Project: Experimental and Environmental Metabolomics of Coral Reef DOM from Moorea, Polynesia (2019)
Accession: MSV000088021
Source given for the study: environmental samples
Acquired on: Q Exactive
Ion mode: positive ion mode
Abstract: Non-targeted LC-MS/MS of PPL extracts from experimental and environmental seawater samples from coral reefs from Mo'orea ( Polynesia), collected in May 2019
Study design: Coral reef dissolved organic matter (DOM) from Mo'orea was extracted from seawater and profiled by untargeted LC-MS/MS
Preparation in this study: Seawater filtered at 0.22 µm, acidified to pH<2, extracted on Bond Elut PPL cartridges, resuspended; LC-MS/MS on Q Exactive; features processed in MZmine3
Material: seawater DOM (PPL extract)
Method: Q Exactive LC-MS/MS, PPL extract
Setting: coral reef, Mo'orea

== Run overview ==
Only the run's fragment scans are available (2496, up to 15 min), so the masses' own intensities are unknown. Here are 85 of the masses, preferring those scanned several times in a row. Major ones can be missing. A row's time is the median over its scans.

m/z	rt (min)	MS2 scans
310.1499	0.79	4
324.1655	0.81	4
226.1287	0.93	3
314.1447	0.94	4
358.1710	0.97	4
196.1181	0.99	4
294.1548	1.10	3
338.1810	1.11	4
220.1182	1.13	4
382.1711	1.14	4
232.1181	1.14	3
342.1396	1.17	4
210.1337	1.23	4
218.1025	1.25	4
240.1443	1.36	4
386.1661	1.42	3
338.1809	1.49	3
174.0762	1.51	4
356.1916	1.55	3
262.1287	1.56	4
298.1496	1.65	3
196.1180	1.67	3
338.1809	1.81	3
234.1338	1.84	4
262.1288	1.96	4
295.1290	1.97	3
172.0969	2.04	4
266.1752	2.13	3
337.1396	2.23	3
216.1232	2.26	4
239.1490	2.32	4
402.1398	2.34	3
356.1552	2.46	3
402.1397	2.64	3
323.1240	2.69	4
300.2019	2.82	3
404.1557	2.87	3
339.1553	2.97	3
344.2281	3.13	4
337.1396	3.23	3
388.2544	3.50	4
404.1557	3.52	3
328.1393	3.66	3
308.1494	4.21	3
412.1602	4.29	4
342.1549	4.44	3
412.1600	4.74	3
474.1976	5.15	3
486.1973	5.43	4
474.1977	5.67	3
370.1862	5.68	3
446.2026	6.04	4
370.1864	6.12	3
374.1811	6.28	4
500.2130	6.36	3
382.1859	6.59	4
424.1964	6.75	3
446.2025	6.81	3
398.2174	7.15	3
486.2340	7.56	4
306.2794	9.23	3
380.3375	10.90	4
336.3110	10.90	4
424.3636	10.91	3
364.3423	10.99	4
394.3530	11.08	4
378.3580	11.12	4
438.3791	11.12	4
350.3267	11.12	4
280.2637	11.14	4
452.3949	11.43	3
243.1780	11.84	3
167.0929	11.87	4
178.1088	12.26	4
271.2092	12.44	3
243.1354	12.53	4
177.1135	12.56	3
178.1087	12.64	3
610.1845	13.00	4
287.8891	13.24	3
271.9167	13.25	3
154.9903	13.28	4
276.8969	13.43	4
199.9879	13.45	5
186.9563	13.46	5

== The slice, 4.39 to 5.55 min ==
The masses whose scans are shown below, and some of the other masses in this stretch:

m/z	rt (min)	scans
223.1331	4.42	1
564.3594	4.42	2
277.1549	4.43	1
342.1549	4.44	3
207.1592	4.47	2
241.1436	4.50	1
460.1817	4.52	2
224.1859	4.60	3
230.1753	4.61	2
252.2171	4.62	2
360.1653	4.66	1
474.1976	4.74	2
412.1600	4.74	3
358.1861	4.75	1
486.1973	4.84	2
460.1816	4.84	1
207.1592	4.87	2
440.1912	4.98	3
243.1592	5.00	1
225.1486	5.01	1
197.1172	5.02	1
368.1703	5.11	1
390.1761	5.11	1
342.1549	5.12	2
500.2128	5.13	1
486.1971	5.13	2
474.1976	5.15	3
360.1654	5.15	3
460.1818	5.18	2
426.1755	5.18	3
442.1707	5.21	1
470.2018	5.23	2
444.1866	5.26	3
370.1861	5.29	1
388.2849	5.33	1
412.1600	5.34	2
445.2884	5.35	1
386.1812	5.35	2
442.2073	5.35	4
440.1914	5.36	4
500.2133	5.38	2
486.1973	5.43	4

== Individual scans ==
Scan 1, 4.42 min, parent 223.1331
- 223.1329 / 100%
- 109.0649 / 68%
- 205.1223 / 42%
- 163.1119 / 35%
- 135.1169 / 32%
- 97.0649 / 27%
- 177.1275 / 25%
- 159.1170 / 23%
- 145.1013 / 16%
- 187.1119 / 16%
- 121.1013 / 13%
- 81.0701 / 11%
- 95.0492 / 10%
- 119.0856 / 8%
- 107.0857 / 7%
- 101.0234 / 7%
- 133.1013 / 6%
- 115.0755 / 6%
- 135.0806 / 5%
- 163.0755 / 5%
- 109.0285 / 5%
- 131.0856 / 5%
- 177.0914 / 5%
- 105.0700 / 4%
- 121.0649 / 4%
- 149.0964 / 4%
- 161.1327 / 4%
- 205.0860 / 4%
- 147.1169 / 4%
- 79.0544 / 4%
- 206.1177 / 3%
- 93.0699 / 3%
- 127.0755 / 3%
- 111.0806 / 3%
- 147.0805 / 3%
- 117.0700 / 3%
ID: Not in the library, but it fragments like Rupestonic acid (C=C(C(=O)O)C1CCC(C)C2CC(=O)C(C)=C2C1) offset by -26.0157 = -C2H2. Likely C13H18O3, observed as [M+H]+. The scaffold is a hypothesis.
Fragment ions: 223.1329 C13H19O3+ (precursor) | 205.1223 C13H17O2+ (loss of H2O) | 187.1119 C13H15O+ (loss of 2 H2O) | 177.1275 C12H17O+ (loss of CH2O2) | 163.1119 C11H15O+ (loss of C2H4O2) | 163.0755 C10H11O2+ (loss of C3H8O) | 161.1327 C12H17+ (loss of CH2O3) | 159.1170 C12H15+ (loss of CH2O2 + H2O) | 149.0964 C10H13O+ (loss of C3H6O2) | 147.1169 C11H15+ (loss of C2H4O3) | 147.0805 C10H11O+ (loss of C3H8O2) | 145.1013 C11H13+ (loss of C2H6O3) | 135.1169 C10H15+ (loss of C3H4O3) | 135.0806 C9H11O+ (loss of C4H8O2) | 133.1013 C10H13+ (loss of C3H6O3) | 131.0856 C10H11+ (loss of C3H8O3) | 127.0755 C7H11O2+ (loss of C6H8O) | 121.1013 C9H13+ | 121.0649 C8H9O+ | 119.0856 C9H11+ | 117.0700 C9H9+ | 111.0806 C7H11O+ | 109.0649 C7H9O+ | 107.0857 C8H11+ | 105.0700 C8H9+ | 97.0649 C6H9O+ | 95.0492 C6H7O+ | 93.0699 C7H9+ | 81.0701 C6H9+ | 79.0544 C6H7+

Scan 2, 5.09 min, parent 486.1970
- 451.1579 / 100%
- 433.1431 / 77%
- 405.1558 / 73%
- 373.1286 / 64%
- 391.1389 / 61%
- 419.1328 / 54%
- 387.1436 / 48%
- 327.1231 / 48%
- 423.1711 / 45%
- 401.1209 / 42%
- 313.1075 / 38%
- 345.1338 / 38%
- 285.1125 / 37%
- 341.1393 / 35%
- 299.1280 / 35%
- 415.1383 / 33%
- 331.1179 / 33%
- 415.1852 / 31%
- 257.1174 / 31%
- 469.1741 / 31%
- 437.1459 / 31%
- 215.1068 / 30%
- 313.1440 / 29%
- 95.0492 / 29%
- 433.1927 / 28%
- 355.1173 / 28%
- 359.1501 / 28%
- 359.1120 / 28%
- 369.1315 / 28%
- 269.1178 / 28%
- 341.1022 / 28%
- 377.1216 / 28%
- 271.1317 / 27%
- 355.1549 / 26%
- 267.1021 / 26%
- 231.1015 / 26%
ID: The ion is C22H32NO11+. Confidence 1.00.
Fragment ions: 437.1459 C21H25O10+ | 419.1328 C21H23O9+ | 415.1852 C19H29NO9+• | 415.1383 C22H23O8+ | 405.1558 C21H25O8+ | 391.1389 C20H23O8+ | 387.1436 C21H23O7+ | 373.1286 C20H21O7+ | 359.1501 C20H23O6+ | 359.1120 C19H19O7+ | 355.1549 C21H23O5+ | 355.1173 C20H19O6+ | 345.1338 C19H21O6+ | 341.1393 C20H21O5+ | 341.1022 C19H17O6+ | 327.1231 C19H19O5+ | 313.1440 C19H21O4+ | 267.1021 C17H15O3+ | 257.1174 C16H17O3+ | 231.1015 C14H15O3+ | 215.1068 C14H15O2+ | 95.0492 C6H7O+

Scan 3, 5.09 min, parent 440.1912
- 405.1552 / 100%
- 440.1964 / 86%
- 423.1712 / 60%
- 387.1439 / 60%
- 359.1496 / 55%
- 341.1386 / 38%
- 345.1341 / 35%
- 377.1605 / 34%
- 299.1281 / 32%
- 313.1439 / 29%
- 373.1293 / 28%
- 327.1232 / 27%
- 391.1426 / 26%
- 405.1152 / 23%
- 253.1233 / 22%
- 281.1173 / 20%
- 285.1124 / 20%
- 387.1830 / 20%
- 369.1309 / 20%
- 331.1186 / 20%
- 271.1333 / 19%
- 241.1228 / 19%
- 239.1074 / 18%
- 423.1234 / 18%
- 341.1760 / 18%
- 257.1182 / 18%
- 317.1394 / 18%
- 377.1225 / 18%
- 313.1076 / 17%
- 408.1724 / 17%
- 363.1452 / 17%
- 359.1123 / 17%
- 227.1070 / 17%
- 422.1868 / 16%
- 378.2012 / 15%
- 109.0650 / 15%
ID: Losses from the precursor: H2O + NH3 to 405.1552. Small ions: 109.0650 C7H9O+. Formula: undetermined. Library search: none.

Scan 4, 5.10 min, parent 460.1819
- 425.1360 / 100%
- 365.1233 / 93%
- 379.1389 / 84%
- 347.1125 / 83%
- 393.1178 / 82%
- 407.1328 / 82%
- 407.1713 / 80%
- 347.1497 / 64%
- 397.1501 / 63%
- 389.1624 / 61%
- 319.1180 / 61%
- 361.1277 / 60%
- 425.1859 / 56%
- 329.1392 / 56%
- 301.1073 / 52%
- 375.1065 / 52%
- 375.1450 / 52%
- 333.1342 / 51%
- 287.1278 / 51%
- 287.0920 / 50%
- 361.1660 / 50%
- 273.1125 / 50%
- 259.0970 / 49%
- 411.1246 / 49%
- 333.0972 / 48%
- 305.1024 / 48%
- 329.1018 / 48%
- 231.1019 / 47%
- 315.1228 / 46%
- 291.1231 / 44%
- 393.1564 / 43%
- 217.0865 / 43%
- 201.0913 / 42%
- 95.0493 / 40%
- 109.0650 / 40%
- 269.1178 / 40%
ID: Likely formula C20H26O11 ([M+NH4]+, ion C20H30NO11+). Confidence 0.94.
Fragment ions: 397.1501 C19H25O9+ (loss of CH5NO2) | 393.1178 C19H21O9+ | 379.1389 C19H23O8+ | 365.1233 C18H21O8+ | 361.1277 C19H21O7+ | 347.1497 C19H23O6+ | 347.1125 C18H19O7+ | 333.1342 C18H21O6+ | 333.0972 C17H17O7+ | 329.1392 C19H21O5+ | 329.1018 C18H17O6+ | 319.1180 C17H19O6+ | 315.1228 C18H19O5+ | 301.1073 C17H17O5+ | 291.1231 C16H19O5+ | 287.1278 C17H19O4+ | 269.1178 C17H17O3+ | 231.1019 C14H15O3+ | 217.0865 C13H13O3+ | 201.0913 C13H13O2+ | 109.0650 C7H9O+ | 95.0493 C6H7O+

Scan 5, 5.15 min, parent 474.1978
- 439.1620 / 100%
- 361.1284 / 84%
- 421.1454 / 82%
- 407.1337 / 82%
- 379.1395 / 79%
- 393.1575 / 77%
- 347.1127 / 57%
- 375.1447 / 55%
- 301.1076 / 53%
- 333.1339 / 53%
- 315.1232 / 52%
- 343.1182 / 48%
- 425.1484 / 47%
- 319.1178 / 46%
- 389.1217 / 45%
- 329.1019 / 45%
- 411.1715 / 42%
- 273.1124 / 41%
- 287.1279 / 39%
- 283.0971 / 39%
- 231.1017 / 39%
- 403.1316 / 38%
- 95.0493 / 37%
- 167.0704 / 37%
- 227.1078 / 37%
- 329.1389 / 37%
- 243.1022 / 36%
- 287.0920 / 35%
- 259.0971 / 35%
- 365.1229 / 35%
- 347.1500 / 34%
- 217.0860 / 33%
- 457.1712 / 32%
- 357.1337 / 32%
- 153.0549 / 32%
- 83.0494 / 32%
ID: Likely formula C21H28O11 ([M+NH4]+, ion C21H32NO11+). Confidence 0.90.
Fragment ions: 457.1712 C21H29O11+ (loss of NH3) | 407.1337 C20H23O9+ | 379.1395 C19H23O8+ | 375.1447 C20H23O7+ | 365.1229 C18H21O8+ | 361.1284 C19H21O7+ | 357.1337 C20H21O6+ | 347.1500 C19H23O6+ | 347.1127 C18H19O7+ | 343.1182 C19H19O6+ | 333.1339 C18H21O6+ | 329.1389 C19H21O5+ | 329.1019 C18H17O6+ | 315.1232 C18H19O5+ | 259.0971 C15H15O4+ | 243.1022 C15H15O3+ | 231.1017 C14H15O3+ | 227.1078 C15H15O2+ | 217.0860 C13H13O3+ | 167.0704 C9H11O3+ | 153.0549 C8H9O3+ | 95.0493 C6H7O+ | 83.0494 C5H7O+

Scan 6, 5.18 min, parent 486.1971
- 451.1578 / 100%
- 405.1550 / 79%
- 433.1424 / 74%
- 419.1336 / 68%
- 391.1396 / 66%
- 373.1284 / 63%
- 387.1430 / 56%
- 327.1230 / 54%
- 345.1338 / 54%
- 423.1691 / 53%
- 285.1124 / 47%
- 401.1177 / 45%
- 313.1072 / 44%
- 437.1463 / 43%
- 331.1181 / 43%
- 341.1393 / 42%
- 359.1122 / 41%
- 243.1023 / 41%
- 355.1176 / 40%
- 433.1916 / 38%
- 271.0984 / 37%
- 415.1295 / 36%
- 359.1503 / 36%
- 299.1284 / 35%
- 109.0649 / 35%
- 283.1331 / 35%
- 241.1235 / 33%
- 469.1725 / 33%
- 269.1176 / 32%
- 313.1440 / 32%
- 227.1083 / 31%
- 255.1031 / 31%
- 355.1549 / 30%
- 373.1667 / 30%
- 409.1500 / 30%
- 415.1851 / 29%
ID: The ion is C22H32NO11+. Confidence 0.99.
Fragment ions: 469.1725 C22H29O11+ (loss of NH3) | 419.1336 C21H23O9+ | 415.1851 C19H29NO9+• | 409.1500 C20H25O9+ (loss of C2H7NO2) | 405.1550 C21H25O8+ | 391.1396 C20H23O8+ | 387.1430 C21H23O7+ | 373.1284 C20H21O7+ | 359.1503 C20H23O6+ | 359.1122 C19H19O7+ | 355.1549 C21H23O5+ | 355.1176 C20H19O6+ | 345.1338 C19H21O6+ | 341.1393 C20H21O5+ | 327.1230 C19H19O5+ | 313.1440 C19H21O4+ | 243.1023 C15H15O3+ | 241.1235 C16H17O2+ | 109.0649 C7H9O+

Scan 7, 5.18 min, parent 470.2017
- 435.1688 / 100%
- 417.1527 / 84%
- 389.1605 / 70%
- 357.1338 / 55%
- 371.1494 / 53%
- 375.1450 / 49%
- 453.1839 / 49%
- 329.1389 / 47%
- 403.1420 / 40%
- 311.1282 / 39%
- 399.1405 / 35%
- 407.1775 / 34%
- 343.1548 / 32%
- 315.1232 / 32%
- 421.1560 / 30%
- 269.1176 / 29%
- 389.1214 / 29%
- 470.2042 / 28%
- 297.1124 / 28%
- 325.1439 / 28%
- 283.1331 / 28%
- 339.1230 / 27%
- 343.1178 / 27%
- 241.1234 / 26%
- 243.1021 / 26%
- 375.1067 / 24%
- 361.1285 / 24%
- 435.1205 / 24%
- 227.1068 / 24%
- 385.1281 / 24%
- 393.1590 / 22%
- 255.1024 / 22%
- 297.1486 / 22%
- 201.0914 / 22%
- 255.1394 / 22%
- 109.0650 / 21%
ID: Likely formula C22H28O10 ([M+NH4]+, ion C22H32NO10+). Confidence 0.96.
Fragment ions: 470.2042 C22H32NO10+ (precursor) | 389.1605 C21H25O7+ | 385.1281 C21H21O7+ | 375.1450 C20H23O7+ | 375.1067 C19H19O8+ | 371.1494 C21H23O6+ | 361.1285 C19H21O7+ | 357.1338 C20H21O6+ | 343.1548 C20H23O5+ | 343.1178 C19H19O6+ | 339.1230 C20H19O5+ | 329.1389 C19H21O5+ | 325.1439 C20H21O4+ | 311.1282 C19H19O4+ | 297.1486 C19H21O3+ | 255.1024 C16H15O3+ | 243.1021 C15H15O3+ | 241.1234 C16H17O2+ | 227.1068 C15H15O2+ | 201.0914 C13H13O2+ | 109.0650 C7H9O+

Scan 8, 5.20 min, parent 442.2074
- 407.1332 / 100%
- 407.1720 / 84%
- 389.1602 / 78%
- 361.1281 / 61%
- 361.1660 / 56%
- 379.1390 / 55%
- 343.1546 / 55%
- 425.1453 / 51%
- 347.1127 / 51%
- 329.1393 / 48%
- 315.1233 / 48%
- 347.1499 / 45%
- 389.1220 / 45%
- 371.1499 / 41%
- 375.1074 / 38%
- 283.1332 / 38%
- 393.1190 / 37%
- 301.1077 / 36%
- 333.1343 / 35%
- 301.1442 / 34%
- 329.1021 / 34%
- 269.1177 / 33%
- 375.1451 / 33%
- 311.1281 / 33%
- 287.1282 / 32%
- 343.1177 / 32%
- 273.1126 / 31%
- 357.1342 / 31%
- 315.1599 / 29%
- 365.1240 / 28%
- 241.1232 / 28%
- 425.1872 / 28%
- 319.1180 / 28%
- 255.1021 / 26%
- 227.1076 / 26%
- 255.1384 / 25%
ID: Likely formula C21H28O9 ([M+NH4]+, ion C21H32NO9+). Confidence 0.90.
Fragment ions: 389.1602 C21H25O7+ (loss of 2 H2O + NH3) | 379.1390 C19H23O8+ | 375.1451 C20H23O7+ | 371.1499 C21H23O6+ | 365.1240 C18H21O8+ | 361.1660 C20H25O6+ | 361.1281 C19H21O7+ | 357.1342 C20H21O6+ | 347.1499 C19H23O6+ | 347.1127 C18H19O7+ | 343.1546 C20H23O5+ | 343.1177 C19H19O6+ | 333.1343 C18H21O6+ | 329.1393 C19H21O5+ | 329.1021 C18H17O6+ | 315.1599 C19H23O4+ | 315.1233 C18H19O5+ | 311.1281 C19H19O4+ | 301.1442 C18H21O4+ | 283.1332 C18H19O3+ | 241.1232 C16H17O2+ | 227.1076 C15H15O2+

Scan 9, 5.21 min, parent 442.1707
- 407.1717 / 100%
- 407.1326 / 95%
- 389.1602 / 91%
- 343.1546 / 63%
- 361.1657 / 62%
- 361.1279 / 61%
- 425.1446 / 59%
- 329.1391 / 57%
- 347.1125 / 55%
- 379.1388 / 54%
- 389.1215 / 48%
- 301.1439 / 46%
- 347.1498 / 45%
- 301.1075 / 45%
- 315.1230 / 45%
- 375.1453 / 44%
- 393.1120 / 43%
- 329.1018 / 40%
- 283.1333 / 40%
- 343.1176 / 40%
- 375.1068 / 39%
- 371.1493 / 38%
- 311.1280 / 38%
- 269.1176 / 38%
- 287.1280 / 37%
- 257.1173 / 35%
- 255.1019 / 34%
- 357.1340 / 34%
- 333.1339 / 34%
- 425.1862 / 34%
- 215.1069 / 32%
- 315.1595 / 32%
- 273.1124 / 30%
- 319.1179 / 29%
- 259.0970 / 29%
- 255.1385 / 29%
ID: Likely formula C20H24O10 ([M+NH4]+, ion C20H28NO10+). Confidence 0.97.
Fragment ions: 425.1446 C20H25O10+ (loss of NH3) | 379.1388 C19H23O8+ (loss of CH5NO2) | 375.1068 C19H19O8+ | 361.1279 C19H21O7+ | 347.1498 C19H23O6+ (loss of CH5NO4) | 347.1125 C18H19O7+ | 343.1176 C19H19O6+ | 333.1339 C18H21O6+ | 329.1391 C19H21O5+ | 329.1018 C18H17O6+ | 319.1179 C17H19O6+ | 315.1595 C19H23O4+ | 315.1230 C18H19O5+ | 311.1280 C19H19O4+ | 301.1439 C18H21O4+ | 301.1075 C17H17O5+ | 287.1280 C17H19O4+ | 283.1333 C18H19O3+ | 273.1124 C16H17O4+ | 269.1176 C17H17O3+ | 259.0970 C15H15O4+ | 257.1173 C16H17O3+ | 255.1385 C17H19O2+ | 215.1069 C14H15O2+

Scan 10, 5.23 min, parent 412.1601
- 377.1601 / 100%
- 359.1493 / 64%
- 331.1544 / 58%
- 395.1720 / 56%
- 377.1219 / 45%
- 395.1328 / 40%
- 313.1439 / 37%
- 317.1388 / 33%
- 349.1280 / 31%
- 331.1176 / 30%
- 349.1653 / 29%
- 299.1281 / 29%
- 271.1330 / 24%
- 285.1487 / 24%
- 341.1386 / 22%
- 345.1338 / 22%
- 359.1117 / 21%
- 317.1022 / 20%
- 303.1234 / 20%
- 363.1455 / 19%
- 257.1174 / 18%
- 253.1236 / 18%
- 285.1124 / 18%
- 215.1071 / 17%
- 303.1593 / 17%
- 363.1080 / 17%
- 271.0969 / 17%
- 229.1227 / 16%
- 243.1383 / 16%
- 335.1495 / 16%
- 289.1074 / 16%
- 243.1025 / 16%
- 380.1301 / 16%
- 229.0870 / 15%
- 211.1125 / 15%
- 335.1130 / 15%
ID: Likely formula C19H22O9 ([M+NH4]+, ion C19H26NO9+).

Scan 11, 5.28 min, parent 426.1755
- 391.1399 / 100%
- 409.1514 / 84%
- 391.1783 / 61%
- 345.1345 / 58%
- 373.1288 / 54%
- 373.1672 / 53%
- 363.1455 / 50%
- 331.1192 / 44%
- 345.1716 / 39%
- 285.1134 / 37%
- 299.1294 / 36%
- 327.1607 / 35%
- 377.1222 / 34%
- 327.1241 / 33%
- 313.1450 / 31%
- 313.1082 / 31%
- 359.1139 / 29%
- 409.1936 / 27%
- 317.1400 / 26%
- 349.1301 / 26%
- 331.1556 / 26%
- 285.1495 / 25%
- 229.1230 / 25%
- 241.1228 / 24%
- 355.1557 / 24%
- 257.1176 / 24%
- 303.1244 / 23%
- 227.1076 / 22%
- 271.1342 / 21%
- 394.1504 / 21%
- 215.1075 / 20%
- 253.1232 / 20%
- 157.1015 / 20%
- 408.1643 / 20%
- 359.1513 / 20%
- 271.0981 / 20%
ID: The ion is C20H28NO9+.

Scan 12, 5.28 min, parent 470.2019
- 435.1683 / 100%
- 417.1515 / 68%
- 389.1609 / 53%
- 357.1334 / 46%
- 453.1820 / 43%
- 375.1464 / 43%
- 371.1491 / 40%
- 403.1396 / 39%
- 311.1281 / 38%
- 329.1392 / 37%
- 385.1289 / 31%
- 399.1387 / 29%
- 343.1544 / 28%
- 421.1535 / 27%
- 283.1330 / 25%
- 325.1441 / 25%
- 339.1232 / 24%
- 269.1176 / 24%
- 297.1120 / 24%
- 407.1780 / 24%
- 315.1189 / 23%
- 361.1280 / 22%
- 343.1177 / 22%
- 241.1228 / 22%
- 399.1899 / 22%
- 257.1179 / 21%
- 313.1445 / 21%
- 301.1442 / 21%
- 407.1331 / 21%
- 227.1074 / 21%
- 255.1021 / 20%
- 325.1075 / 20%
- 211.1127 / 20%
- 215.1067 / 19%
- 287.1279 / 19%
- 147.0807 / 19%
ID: The ion is C22H32NO10+. Confidence 1.00.
Fragment ions: 407.1780 C17H29NO10+• | 407.1331 C20H23O9+ | 403.1396 C21H23O8+ | 399.1899 C19H29NO8+• | 389.1609 C21H25O7+ | 385.1289 C21H21O7+ | 371.1491 C21H23O6+ | 361.1280 C19H21O7+ | 357.1334 C20H21O6+ | 343.1544 C20H23O5+ | 343.1177 C19H19O6+ | 339.1232 C20H19O5+ | 329.1392 C19H21O5+ | 325.1441 C20H21O4+ | 325.1075 C19H17O5+ | 313.1445 C19H21O4+ | 311.1281 C19H19O4+ | 301.1442 C18H21O4+ | 287.1279 C17H19O4+ | 257.1179 C16H17O3+ | 255.1021 C16H15O3+ | 241.1228 C16H17O2+ | 227.1074 C15H15O2+ | 215.1067 C14H15O2+ | 211.1127 C15H15O+ | 147.0807 C10H11O+

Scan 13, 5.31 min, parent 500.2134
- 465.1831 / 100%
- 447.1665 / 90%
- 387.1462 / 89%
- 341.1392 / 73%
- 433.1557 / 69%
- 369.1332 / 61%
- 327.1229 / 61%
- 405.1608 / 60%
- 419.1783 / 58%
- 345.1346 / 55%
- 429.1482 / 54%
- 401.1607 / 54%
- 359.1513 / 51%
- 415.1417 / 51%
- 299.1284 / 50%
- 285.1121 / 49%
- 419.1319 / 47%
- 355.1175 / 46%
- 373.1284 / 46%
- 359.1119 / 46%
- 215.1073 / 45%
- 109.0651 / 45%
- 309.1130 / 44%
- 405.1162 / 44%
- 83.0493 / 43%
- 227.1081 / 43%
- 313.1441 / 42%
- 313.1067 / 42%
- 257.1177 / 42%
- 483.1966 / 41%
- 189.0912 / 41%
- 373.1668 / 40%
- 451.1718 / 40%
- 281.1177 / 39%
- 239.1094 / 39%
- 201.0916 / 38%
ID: Tentative composition C23H34NO11+.

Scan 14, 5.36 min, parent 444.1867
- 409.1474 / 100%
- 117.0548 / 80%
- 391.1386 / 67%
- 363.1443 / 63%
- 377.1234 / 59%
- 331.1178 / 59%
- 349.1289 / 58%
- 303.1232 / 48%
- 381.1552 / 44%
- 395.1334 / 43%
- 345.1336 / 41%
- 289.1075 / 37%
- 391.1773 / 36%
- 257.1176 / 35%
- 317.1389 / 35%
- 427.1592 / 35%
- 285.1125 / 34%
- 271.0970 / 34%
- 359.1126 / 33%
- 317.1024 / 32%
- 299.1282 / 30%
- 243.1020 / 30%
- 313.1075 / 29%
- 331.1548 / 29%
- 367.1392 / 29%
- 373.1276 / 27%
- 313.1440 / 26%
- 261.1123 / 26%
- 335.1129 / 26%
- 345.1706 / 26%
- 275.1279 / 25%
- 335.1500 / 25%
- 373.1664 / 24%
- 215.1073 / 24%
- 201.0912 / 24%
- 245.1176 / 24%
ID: Likely formula C20H26O10 ([M+NH4]+, ion C20H30NO10+). Confidence 0.98.
Fragment ions: 427.1592 C20H27O10+ (loss of NH3) | 395.1334 C19H23O9+ | 391.1386 C20H23O8+ (loss of 2 H2O + NH3) | 381.1552 C19H25O8+ (loss of CH5NO2) | 377.1234 C19H21O8+ | 373.1276 C20H21O7+ | 367.1392 C18H23O8+ (loss of C2H7NO2) | 363.1443 C19H23O7+ | 359.1126 C19H19O7+ | 349.1289 C18H21O7+ | 345.1336 C19H21O6+ | 335.1500 C18H23O6+ | 335.1129 C17H19O7+ | 331.1548 C19H23O5+ | 331.1178 C18H19O6+ | 317.1389 C18H21O5+ | 317.1024 C17H17O6+ | 313.1440 C19H21O4+ | 313.1075 C18H17O5+ | 303.1232 C17H19O5+ | 299.1282 C18H19O4+ | 285.1125 C17H17O4+ | 275.1279 C16H19O4+ | 261.1123 C15H17O4+ | 245.1176 C15H17O3+ | 243.1020 C15H15O3+ | 215.1073 C14H15O2+ | 201.0912 C13H13O2+ | 117.0548 C5H9O3+

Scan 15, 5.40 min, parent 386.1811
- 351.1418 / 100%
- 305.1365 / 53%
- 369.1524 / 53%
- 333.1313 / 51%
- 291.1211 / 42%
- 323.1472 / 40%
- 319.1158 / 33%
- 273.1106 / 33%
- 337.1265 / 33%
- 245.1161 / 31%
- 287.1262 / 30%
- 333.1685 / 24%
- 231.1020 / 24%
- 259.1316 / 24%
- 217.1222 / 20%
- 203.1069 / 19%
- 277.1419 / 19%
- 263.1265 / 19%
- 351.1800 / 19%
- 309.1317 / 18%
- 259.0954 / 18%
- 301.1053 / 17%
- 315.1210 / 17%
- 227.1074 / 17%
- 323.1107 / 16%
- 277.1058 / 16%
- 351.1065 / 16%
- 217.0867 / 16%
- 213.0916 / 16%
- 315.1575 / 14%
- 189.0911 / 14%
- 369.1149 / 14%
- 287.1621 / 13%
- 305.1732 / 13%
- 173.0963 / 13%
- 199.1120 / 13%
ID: The ion is C18H28NO8+. This scan alone may not settle the call.

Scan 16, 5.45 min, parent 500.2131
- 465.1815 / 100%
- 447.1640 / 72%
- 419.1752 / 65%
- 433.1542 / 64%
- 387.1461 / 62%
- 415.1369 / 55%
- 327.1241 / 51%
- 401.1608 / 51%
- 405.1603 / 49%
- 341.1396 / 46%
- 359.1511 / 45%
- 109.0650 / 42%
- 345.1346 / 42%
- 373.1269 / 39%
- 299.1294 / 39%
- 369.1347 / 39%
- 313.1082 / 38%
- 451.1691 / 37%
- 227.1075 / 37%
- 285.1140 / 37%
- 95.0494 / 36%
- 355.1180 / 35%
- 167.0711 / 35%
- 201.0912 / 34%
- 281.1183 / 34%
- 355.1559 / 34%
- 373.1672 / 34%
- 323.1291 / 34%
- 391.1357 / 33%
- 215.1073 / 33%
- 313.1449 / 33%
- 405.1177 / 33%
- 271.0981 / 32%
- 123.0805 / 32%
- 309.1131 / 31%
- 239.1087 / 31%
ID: Tentative composition C23H34NO11+.

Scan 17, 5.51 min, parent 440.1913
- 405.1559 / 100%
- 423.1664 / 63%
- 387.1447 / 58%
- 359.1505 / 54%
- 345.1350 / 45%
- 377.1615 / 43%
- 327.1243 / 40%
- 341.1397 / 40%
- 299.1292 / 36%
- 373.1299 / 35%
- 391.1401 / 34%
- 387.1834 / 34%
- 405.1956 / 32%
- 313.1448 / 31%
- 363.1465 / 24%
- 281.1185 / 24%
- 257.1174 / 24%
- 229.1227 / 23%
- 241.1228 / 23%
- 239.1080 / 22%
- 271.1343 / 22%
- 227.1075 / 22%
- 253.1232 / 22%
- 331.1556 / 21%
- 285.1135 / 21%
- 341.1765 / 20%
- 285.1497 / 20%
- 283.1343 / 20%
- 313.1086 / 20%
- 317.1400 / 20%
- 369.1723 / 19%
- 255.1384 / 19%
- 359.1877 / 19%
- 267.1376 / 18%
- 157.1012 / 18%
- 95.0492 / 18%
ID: Likely formula C21H26O9 ([M+NH4]+, ion C21H30NO9+).

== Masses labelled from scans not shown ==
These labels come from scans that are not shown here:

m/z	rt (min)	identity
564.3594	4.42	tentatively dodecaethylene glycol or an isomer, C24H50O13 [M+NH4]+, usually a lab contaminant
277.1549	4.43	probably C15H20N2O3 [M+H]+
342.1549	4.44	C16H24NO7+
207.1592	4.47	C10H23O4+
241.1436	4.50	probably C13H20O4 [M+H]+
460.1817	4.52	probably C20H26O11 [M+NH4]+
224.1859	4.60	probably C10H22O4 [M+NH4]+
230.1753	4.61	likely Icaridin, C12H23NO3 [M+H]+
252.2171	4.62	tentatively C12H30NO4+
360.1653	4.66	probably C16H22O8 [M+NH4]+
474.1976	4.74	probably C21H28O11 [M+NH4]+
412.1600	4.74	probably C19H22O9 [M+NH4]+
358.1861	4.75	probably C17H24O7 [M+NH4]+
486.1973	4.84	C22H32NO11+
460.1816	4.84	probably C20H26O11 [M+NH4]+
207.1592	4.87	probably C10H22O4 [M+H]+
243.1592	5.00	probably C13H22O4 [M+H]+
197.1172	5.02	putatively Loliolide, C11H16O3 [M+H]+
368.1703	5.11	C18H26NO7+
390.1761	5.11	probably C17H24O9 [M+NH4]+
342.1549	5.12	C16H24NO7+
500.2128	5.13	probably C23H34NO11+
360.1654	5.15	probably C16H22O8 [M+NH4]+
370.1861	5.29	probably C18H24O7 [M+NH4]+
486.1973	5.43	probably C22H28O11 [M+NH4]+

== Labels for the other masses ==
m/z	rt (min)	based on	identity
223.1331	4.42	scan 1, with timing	probably [M+H-H2O]+ of the molecule that gives 241.1436 (C13H20O4)
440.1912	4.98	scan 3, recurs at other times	unassigned (perhaps background, or a peak's tail)
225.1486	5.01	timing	probably [M+H-H2O]+ of the molecule that gives 243.1592 (C13H22O4)
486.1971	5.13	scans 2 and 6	C22H32NO11+
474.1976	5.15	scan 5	probably C21H28O11 [M+NH4]+
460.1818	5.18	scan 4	probably C20H26O11 [M+NH4]+
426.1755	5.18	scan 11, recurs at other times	probably C20H28NO9+ (perhaps background, or a peak's tail)
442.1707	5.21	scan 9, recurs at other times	probably C20H24O10 [M+NH4]+ (perhaps background, or a peak's tail)
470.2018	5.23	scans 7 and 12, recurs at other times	probably C22H28O10 [M+NH4]+ (perhaps background, or a peak's tail)
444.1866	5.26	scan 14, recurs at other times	probably C20H26O10 [M+NH4]+ (perhaps background, or a peak's tail)
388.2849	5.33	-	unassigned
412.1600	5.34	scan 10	probably C19H22O9 [M+NH4]+
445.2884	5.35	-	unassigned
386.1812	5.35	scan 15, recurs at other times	probably C18H28NO8+ (perhaps background, or a peak's tail)
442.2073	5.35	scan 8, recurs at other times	probably C21H28O9 [M+NH4]+ (perhaps background, or a peak's tail)
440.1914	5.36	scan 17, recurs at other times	probably C21H26O9 [M+NH4]+ (perhaps background, or a peak's tail)
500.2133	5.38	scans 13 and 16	tentatively C23H34NO11+

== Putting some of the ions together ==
- At 4.50 min, 2 masses probably come from one molecule, C13H20O4: 241.1436 [M+H]+ and 223.1331 [M+H-H2O]+.
- At 5.00 min, 2 masses probably come from one molecule, C13H22O4: 243.1592 [M+H]+ and 225.1486 [M+H-H2O]+.